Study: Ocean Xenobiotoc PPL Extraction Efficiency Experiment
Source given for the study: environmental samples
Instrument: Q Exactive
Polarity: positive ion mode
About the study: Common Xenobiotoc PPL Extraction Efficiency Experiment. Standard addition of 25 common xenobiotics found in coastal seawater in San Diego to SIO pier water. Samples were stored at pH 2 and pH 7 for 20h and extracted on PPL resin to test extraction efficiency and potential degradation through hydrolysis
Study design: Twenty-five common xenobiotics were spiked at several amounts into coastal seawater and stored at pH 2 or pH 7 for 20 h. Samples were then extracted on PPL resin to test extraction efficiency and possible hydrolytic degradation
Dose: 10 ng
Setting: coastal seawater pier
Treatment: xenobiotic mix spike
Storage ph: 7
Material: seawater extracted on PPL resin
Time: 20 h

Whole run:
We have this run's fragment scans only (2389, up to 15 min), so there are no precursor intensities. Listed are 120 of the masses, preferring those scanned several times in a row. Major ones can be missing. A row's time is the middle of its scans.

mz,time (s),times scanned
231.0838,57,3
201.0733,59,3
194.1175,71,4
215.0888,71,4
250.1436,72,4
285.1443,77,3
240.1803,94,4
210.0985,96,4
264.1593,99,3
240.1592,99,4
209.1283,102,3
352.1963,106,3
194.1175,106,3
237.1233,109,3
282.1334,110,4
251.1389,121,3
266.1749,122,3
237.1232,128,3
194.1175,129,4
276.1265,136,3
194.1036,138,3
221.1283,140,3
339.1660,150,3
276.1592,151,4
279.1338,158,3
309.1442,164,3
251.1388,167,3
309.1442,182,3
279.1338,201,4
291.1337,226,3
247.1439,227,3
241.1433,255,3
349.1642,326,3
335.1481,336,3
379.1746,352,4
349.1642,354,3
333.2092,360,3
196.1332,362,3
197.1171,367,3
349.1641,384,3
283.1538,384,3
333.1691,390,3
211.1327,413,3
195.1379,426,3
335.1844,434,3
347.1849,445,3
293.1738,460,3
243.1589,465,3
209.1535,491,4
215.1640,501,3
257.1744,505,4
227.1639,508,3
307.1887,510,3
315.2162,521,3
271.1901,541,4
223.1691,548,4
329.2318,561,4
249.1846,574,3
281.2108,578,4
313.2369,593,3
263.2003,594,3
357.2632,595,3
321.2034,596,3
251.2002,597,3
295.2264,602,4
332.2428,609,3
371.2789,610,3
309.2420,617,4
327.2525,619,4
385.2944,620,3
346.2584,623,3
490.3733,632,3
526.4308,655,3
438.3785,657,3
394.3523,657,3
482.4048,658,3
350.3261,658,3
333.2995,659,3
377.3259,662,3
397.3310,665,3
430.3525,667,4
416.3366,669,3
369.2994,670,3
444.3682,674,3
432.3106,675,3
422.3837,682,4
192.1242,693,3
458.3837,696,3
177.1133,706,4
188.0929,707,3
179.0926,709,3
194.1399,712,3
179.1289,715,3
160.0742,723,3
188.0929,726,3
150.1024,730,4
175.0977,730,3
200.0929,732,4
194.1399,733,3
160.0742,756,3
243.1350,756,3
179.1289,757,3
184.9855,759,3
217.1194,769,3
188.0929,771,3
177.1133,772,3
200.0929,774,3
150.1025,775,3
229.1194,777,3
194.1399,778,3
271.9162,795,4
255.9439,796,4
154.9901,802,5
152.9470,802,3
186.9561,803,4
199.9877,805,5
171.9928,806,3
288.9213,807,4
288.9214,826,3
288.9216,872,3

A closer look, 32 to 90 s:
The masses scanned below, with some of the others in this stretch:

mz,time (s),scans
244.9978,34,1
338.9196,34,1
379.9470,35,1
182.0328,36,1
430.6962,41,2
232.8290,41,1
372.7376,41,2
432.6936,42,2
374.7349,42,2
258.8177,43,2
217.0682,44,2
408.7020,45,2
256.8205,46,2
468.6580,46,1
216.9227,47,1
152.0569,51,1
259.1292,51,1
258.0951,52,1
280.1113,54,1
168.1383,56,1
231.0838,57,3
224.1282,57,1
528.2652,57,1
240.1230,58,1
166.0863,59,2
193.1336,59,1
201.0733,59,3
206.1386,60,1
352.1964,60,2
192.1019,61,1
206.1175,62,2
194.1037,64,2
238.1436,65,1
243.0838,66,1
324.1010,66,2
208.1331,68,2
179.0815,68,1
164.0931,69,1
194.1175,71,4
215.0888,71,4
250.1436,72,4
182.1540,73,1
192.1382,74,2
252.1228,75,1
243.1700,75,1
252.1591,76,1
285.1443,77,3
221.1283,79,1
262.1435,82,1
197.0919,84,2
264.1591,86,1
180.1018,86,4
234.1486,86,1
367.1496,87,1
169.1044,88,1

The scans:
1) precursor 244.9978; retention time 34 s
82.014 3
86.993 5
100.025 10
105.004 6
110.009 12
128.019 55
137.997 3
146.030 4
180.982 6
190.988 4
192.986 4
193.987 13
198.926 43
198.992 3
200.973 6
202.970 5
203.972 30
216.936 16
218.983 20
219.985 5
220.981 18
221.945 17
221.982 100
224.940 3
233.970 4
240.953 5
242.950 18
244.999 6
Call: Reads as inorganic or metal-containing ion.

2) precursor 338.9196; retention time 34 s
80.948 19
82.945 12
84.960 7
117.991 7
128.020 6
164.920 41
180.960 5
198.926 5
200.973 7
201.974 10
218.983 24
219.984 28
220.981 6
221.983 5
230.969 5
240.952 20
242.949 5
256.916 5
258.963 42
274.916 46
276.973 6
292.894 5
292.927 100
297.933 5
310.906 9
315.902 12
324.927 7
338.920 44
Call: Reads as inorganic or metal-containing ion.

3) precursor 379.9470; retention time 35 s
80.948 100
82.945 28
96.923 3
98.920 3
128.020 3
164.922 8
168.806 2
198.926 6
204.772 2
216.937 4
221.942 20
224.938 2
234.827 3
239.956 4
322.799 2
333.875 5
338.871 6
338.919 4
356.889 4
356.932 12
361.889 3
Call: Reads as inorganic or metal-containing ion.

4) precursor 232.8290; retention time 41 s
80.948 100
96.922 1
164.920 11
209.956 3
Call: Reads as inorganic or metal-containing ion.

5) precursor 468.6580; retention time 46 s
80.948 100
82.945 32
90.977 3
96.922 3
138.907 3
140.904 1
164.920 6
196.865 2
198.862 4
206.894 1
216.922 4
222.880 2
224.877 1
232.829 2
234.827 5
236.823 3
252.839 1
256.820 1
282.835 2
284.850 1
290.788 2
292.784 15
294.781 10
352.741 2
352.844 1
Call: Reads as inorganic or metal-containing ion.

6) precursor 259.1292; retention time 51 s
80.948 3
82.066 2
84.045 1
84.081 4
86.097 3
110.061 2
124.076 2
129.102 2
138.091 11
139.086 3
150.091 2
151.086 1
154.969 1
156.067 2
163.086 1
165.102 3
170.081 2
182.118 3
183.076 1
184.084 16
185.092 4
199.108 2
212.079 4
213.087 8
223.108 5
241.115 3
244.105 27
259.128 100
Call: Ion C11H19N2O5+, likely [M+H]+ of C11H18N2O5; structure open. A better scan would help confirm this.
Structure candidates for C11H18N2O5 [M+H]+, most likely first: 0.21 aplysiapalythine C, CN=C1CC(O)(CO)CC(NCC(=O)O)=C1OC | 0.05 COC1=C(NC=C(O)CO)CC(O)(CO)CC1=N (in silico) | 0.74 something else
Peak formulas, by exact mass: 82.066: C5H8N+ | 84.045: C4H6NO+ | 84.081: C5H10N+ | 86.097: C5H12N+ | 110.061: C6H8NO+ | 124.076: C7H10NO+ | 129.102: C6H13N2O+ | 138.091: C8H12NO+ | 139.086: C7H11N2O+ | 150.091: C9H12NO+ | 151.086: C8H11N2O+ | 156.067: C7H10NO3+ | 163.086: C9H11N2O+ | 165.102: C9H13N2O+ | 170.081: C8H12NO3+ | 182.118: C10H16NO2+ | 183.076: C8H11N2O3+ | 184.084: C8H12N2O3+• | 185.092: C8H13N2O3+ | 199.108: C9H15N2O3+ | 212.079: C9H12N2O4+• | 213.087: C9H13N2O4+ | 223.108: C11H15N2O3+ | 244.105: C10H16N2O5+• | 259.128: C11H19N2O5+ (precursor)

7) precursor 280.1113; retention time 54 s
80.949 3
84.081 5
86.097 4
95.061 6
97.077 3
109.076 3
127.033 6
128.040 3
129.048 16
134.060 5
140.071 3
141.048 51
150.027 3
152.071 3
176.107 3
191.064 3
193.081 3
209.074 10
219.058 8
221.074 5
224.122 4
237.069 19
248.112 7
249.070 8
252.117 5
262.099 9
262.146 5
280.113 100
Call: Ion C13H18N3O2S+; neutral C13H17N3O2S, RDBE 7; structure open.
Peak formulas, by exact mass: 84.081: C5H10N+ | 86.097: C5H12N+ | 95.061: C5H7N2+ | 97.077: C5H9N2+ | 109.076: C6H9N2+ | 127.033: C5H7N2S+ | 129.048: C5H9N2S+ | 134.060: C8H8NO+ | 140.071: C7H10NO2+ | 141.048: C6H9N2S+ | 152.071: C8H10NO2+ | 176.107: C11H14NO+ | 191.064: C10H11N2S+ | 209.074: C10H13N2OS+ | 219.058: C11H11N2OS+ | 221.074: C11H13N2OS+ | 224.122: C11H18N3S+ | 237.069: C11H13N2O2S+ | 249.070: C12H13N2O2S+ | 252.117: C12H18N3OS+ | 280.113: C13H18N3O2S+ (precursor)

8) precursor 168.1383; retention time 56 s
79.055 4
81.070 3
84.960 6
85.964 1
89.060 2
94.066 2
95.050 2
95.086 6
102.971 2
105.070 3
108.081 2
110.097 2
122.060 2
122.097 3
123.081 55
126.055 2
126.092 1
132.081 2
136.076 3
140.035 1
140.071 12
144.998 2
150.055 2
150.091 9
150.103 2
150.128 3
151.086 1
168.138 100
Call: Composition C10H18NO+; not identified further.
Peak formulas, by exact mass: 79.055: C6H7+ | 81.070: C6H9+ | 94.066: C6H8N+ | 95.050: C6H7O+ | 95.086: C7H11+ | 105.070: C8H9+ | 110.097: C7H12N+ | 122.097: C8H12N+ | 123.081: C8H11O+ | 150.128: C10H16N+ | 168.138: C10H18NO+ (precursor)

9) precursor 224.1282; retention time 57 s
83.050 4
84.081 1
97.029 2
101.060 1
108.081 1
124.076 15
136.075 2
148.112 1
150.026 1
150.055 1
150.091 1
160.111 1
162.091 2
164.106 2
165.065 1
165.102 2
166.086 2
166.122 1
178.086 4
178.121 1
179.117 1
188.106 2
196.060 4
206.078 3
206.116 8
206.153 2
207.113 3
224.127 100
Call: Best ion formula, uncertain: C12H18NO3+.
Peak formulas, by exact mass: 83.050: C5H7O+ | 84.081: C5H10N+ | 97.029: C5H5O2+ | 101.060: C5H9O2+ | 108.081: C7H10N+ | 124.076: C7H10NO+ | 136.075: C8H10NO+ | 148.112: C10H14N+ | 150.055: C8H8NO2+ | 150.091: C9H12NO+ | 162.091: C10H12NO+ | 166.122: C10H16NO+ | 178.086: C10H12NO2+ | 224.127: C12H18NO3+ (precursor)

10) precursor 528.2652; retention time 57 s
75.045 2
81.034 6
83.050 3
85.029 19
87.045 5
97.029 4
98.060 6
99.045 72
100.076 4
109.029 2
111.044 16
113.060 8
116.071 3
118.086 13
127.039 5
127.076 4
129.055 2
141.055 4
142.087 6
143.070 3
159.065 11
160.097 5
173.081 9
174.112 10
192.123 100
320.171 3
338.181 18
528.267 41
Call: Ion C22H42NO13+, likely [M+H]+ of C22H41NO13; structure open.
Peak formulas, by exact mass: 81.034: C5H5O+ | 85.029: C4H5O2+ | 87.045: C4H7O2+ | 97.029: C5H5O2+ | 98.060: C5H8NO+ | 99.045: C5H7O2+ | 111.044: C6H7O2+ | 113.060: C6H9O2+ | 118.086: C5H12NO2+ | 127.039: C6H7O3+ | 127.076: C7H11O2+ | 141.055: C7H9O3+ | 142.087: C7H12NO2+ | 159.065: C7H11O4+ | 160.097: C7H14NO3+ | 173.081: C8H13O4+ | 174.112: C8H16NO3+ | 192.123: C8H18NO4+ | 338.181: C14H28NO8+ | 528.267: C22H42NO13+ (precursor)

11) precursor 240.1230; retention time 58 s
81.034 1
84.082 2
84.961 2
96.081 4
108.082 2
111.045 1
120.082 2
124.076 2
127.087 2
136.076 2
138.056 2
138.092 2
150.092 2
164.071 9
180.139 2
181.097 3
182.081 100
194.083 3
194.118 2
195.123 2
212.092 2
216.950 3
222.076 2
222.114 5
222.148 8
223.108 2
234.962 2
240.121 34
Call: Ion C12H18NO4+, likely [M+H]+ of C12H17NO4; structure open.
Peak formulas, by exact mass: 164.071: C9H10NO2+ | 182.081: C9H12NO3+

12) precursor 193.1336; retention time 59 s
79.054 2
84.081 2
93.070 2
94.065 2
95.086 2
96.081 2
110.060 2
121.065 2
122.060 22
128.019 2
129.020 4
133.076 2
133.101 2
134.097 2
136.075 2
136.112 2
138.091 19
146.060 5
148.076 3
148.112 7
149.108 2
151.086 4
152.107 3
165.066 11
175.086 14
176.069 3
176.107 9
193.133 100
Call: Composition C11H17N2O+; not identified further.
Peak formulas, by exact mass: 79.054: C6H7+ | 84.081: C5H10N+ | 93.070: C7H9+ | 94.065: C6H8N+ | 95.086: C7H11+ | 96.081: C6H10N+ | 110.060: C6H8NO+ | 121.065: C8H9O+ | 122.060: C7H8NO+ | 133.076: C8H9N2+ | 134.097: C9H12N+ | 136.075: C8H10NO+ | 136.112: C9H14N+ | 138.091: C8H12NO+ | 148.076: C9H10NO+ | 148.112: C10H14N+ | 149.108: C9H13N2+ | 151.086: C8H11N2O+ | 152.107: C9H14NO+ | 176.107: C11H14NO+ | 193.133: C11H17N2O+ (precursor)

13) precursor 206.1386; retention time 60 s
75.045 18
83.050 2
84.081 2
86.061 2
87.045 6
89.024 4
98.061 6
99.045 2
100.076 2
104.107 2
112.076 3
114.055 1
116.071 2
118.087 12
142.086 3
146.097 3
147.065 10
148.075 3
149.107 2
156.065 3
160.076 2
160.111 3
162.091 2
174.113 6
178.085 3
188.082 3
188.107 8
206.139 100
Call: Composition C9H20NO4+; not identified further.
Peak formulas, by exact mass: 75.045: C3H7O2+ | 83.050: C5H7O+ | 84.081: C5H10N+ | 86.061: C4H8NO+ | 87.045: C4H7O2+ | 89.024: C3H5O3+ | 98.061: C5H8NO+ | 99.045: C5H7O2+ | 100.076: C5H10NO+ | 104.107: C5H14NO+ | 112.076: C6H10NO+ | 116.071: C5H10NO2+ | 118.087: C5H12NO2+ | 142.086: C7H12NO2+ | 147.065: C6H11O4+ | 174.113: C8H16NO3+ | 206.139: C9H20NO4+ (precursor)

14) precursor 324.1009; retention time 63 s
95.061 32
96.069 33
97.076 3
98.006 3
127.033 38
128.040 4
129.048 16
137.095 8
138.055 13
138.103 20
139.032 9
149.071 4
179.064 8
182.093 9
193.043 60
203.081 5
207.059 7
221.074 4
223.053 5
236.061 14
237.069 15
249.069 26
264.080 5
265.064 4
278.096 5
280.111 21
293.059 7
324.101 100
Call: Composition C14H18N3O4S+; not identified further.
Peak formulas, by exact mass: 95.061: C5H7N2+ | 97.076: C5H9N2+ | 98.006: C4H4NS+ | 127.033: C5H7N2S+ | 129.048: C5H9N2S+ | 137.095: C7H11N3+• | 138.055: C7H8NO2+ | 138.103: C7H12N3+ | 139.032: C6H7N2S+ | 149.071: C8H9N2O+ | 179.064: C9H11N2S+ | 182.093: C8H12N3O2+ | 193.043: C9H9N2OS+ | 207.059: C10H11N2OS+ | 221.074: C11H13N2OS+ | 223.053: C10H11N2O2S+ | 236.061: C11H12N2O2S+• | 237.069: C11H13N2O2S+ | 249.069: C12H13N2O2S+ | 264.080: C12H14N3O2S+ | 265.064: C12H13N2O3S+ | 278.096: C13H16N3O2S+ | 293.059: C13H13N2O4S+ | 324.101: C14H18N3O4S+ (precursor)

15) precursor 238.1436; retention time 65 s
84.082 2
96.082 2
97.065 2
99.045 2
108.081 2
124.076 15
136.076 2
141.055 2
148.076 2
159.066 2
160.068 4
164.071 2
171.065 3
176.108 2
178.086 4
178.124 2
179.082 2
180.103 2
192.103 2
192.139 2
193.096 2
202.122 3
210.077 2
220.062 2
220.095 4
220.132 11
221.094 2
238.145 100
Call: Composition C13H20NO3+; not identified further.
Peak formulas, by exact mass: 84.082: C5H10N+ | 96.082: C6H10N+ | 97.065: C6H9O+ | 99.045: C5H7O2+ | 108.081: C7H10N+ | 124.076: C7H10NO+ | 136.076: C8H10NO+ | 141.055: C7H9O3+ | 148.076: C9H10NO+ | 164.071: C9H10NO2+ | 176.108: C11H14NO+ | 178.124: C11H16NO+ | 180.103: C10H14NO2+ | 192.103: C11H14NO2+ | 192.139: C12H18NO+ | 202.122: C13H16NO+ | 238.145: C13H20NO3+ (precursor)

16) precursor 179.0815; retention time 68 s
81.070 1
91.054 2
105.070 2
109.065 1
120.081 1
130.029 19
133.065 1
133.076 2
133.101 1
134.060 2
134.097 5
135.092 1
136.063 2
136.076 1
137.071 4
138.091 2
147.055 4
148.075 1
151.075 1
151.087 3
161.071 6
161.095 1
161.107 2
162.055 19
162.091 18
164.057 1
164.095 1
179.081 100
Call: Composition C9H11N2O2+; not identified further.
Peak formulas, by exact mass: 81.070: C6H9+ | 91.054: C7H7+ | 105.070: C8H9+ | 109.065: C7H9O+ | 120.081: C8H10N+ | 133.076: C8H9N2+ | 134.060: C8H8NO+ | 135.092: C8H11N2+ | 136.063: C7H8N2O+• | 136.076: C8H10NO+ | 137.071: C7H9N2O+ | 147.055: C8H7N2O+ | 151.087: C8H11N2O+ | 161.071: C9H9N2O+ | 162.055: C9H8NO2+ | 179.081: C9H11N2O2+ (precursor)

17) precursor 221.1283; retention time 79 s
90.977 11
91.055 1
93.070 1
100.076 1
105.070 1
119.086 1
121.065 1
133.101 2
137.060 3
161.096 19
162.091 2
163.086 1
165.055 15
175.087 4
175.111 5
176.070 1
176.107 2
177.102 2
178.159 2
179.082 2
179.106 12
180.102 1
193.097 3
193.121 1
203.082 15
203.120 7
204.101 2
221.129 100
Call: Composition C12H17N2O2+; not identified further.

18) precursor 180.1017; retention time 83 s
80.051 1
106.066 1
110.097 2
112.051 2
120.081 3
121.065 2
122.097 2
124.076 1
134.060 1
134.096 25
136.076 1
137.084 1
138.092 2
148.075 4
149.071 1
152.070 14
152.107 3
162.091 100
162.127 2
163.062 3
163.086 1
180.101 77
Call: Ion C10H14NO2+, likely [M+H]+ of C10H13NO2; structure open.
Structure candidates for C10H13NO2 [M+H]+, most likely first: 0.09 fusaric acid, CCCCc1ccc(C(=O)O)nc1 | 0.04 3-(5-ethyl-2-pyridinyl)propanoic acid, CCc1ccc(CCC(=O)O)nc1 | 0.87 something else
Peak formulas, by exact mass: 134.096: C9H12N+ | 152.070: C8H10NO2+ | 162.091: C10H12NO+ | 180.101: C10H14NO2+ (precursor)

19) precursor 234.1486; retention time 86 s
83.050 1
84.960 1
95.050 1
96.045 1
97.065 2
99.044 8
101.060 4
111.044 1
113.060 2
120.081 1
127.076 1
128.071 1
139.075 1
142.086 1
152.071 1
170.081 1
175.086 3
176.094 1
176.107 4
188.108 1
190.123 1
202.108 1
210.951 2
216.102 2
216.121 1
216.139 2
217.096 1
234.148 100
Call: Composition C14H20NO2+; not identified further.
Peak formulas, by exact mass: 83.050: C5H7O+ | 95.050: C6H7O+ | 96.045: C5H6NO+ | 97.065: C6H9O+ | 99.044: C5H7O2+ | 101.060: C5H9O2+ | 111.044: C6H7O2+ | 113.060: C6H9O2+ | 120.081: C8H10N+ | 127.076: C7H11O2+ | 128.071: C6H10NO2+ | 139.075: C8H11O2+ | 142.086: C7H12NO2+ | 152.071: C8H10NO2+ | 176.107: C11H14NO+ | 188.108: C12H14NO+ | 190.123: C12H16NO+ | 216.139: C14H18NO+ | 234.148: C14H20NO2+ (precursor)

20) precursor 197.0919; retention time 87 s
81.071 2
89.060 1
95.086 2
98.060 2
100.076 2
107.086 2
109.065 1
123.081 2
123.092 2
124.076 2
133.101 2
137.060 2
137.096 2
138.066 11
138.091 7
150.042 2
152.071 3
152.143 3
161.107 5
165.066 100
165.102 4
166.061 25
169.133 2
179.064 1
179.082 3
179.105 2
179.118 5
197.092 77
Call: Composition C9H13N2O3+; not identified further.
Peak formulas, by exact mass: 138.091: C8H12NO+ | 165.066: C8H9N2O2+ | 197.092: C9H13N2O3+ (precursor)

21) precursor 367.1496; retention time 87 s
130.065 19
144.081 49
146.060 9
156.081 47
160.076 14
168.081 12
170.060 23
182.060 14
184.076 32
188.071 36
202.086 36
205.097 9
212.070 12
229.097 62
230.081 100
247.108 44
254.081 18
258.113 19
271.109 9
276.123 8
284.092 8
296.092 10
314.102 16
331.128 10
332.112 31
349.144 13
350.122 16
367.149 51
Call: Formula only (level 4): C17H22N2O7, [M+H]+.
Peak formulas, by exact mass: 130.065: C9H8N+ | 144.081: C10H10N+ | 146.060: C9H8NO+ | 156.081: C11H10N+ | 160.076: C10H10NO+ | 168.081: C12H10N+ | 170.060: C11H8NO+ | 182.060: C12H8NO+ | 184.076: C12H10NO+ | 188.071: C11H10NO2+ | 202.086: C12H12NO2+ | 205.097: C11H13N2O2+ | 229.097: C13H13N2O2+ | 230.081: C13H12NO3+ | 247.108: C13H15N2O3+ | 254.081: C15H12NO3+ | 258.113: C15H16NO3+ | 271.109: C15H15N2O3+ | 276.123: C15H18NO4+ | 284.092: C16H14NO4+ | 296.092: C17H14NO4+ | 314.102: C17H16NO5+ | 367.149: C17H23N2O7+ (precursor)

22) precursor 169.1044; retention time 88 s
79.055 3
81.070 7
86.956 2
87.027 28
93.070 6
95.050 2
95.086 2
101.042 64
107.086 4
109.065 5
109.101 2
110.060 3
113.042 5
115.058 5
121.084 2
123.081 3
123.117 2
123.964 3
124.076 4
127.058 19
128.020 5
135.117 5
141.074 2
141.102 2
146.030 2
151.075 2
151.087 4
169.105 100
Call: Composition C10H17S+; not identified further.
Peak formulas, by exact mass: 79.055: C6H7+ | 81.070: C6H9+ | 87.027: C4H7S+ | 93.070: C7H9+ | 101.042: C5H9S+ | 107.086: C8H11+ | 113.042: C6H9S+ | 115.058: C6H11S+ | 127.058: C7H11S+ | 135.117: C10H15+ | 169.105: C10H17S+ (precursor)

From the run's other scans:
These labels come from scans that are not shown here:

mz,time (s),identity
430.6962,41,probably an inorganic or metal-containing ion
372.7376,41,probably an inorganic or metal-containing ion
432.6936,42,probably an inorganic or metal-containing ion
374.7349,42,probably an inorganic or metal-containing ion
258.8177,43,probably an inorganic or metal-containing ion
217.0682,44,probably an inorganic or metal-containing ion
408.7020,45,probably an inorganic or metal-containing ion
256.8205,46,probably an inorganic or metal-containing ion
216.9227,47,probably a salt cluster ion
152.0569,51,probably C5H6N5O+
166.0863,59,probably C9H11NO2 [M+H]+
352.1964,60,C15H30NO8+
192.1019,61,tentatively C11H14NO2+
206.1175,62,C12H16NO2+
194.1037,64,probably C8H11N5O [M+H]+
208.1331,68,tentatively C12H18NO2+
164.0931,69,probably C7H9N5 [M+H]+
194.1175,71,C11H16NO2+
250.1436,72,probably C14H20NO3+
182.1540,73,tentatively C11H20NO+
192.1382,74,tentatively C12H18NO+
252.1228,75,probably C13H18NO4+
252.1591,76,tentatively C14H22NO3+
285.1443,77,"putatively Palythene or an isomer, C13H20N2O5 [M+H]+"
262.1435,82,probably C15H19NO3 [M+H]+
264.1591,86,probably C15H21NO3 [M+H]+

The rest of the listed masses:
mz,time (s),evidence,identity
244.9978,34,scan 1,probably an inorganic or metal-containing ion
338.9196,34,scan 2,probably an inorganic or metal-containing ion
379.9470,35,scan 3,probably an inorganic or metal-containing ion
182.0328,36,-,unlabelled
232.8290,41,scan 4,probably an inorganic or metal-containing ion
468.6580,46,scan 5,probably an inorganic or metal-containing ion
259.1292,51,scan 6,probably C11H18N2O5 [M+H]+
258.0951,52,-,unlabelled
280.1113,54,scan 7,C13H18N3O2S+
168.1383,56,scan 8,C10H18NO+
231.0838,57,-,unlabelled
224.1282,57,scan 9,tentatively C12H18NO3+
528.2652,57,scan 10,probably C22H41NO13 [M+H]+
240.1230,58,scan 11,probably C12H17NO4 [M+H]+
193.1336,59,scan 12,C11H17N2O+
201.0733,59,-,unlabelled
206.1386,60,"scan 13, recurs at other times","C9H20NO4+ (perhaps background, or a peak's tail)"
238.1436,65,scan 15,C13H20NO3+
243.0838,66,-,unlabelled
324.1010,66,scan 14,C14H18N3O4S+
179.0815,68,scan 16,C9H11N2O2+
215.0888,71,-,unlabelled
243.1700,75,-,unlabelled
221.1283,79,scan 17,probably C12H17N2O2+
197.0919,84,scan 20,C9H13N2O3+
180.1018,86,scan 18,probably C10H13NO2 [M+H]+
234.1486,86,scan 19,C14H20NO2+
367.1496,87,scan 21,probably C17H22N2O7 [M+H]+
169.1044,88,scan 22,C10H17S+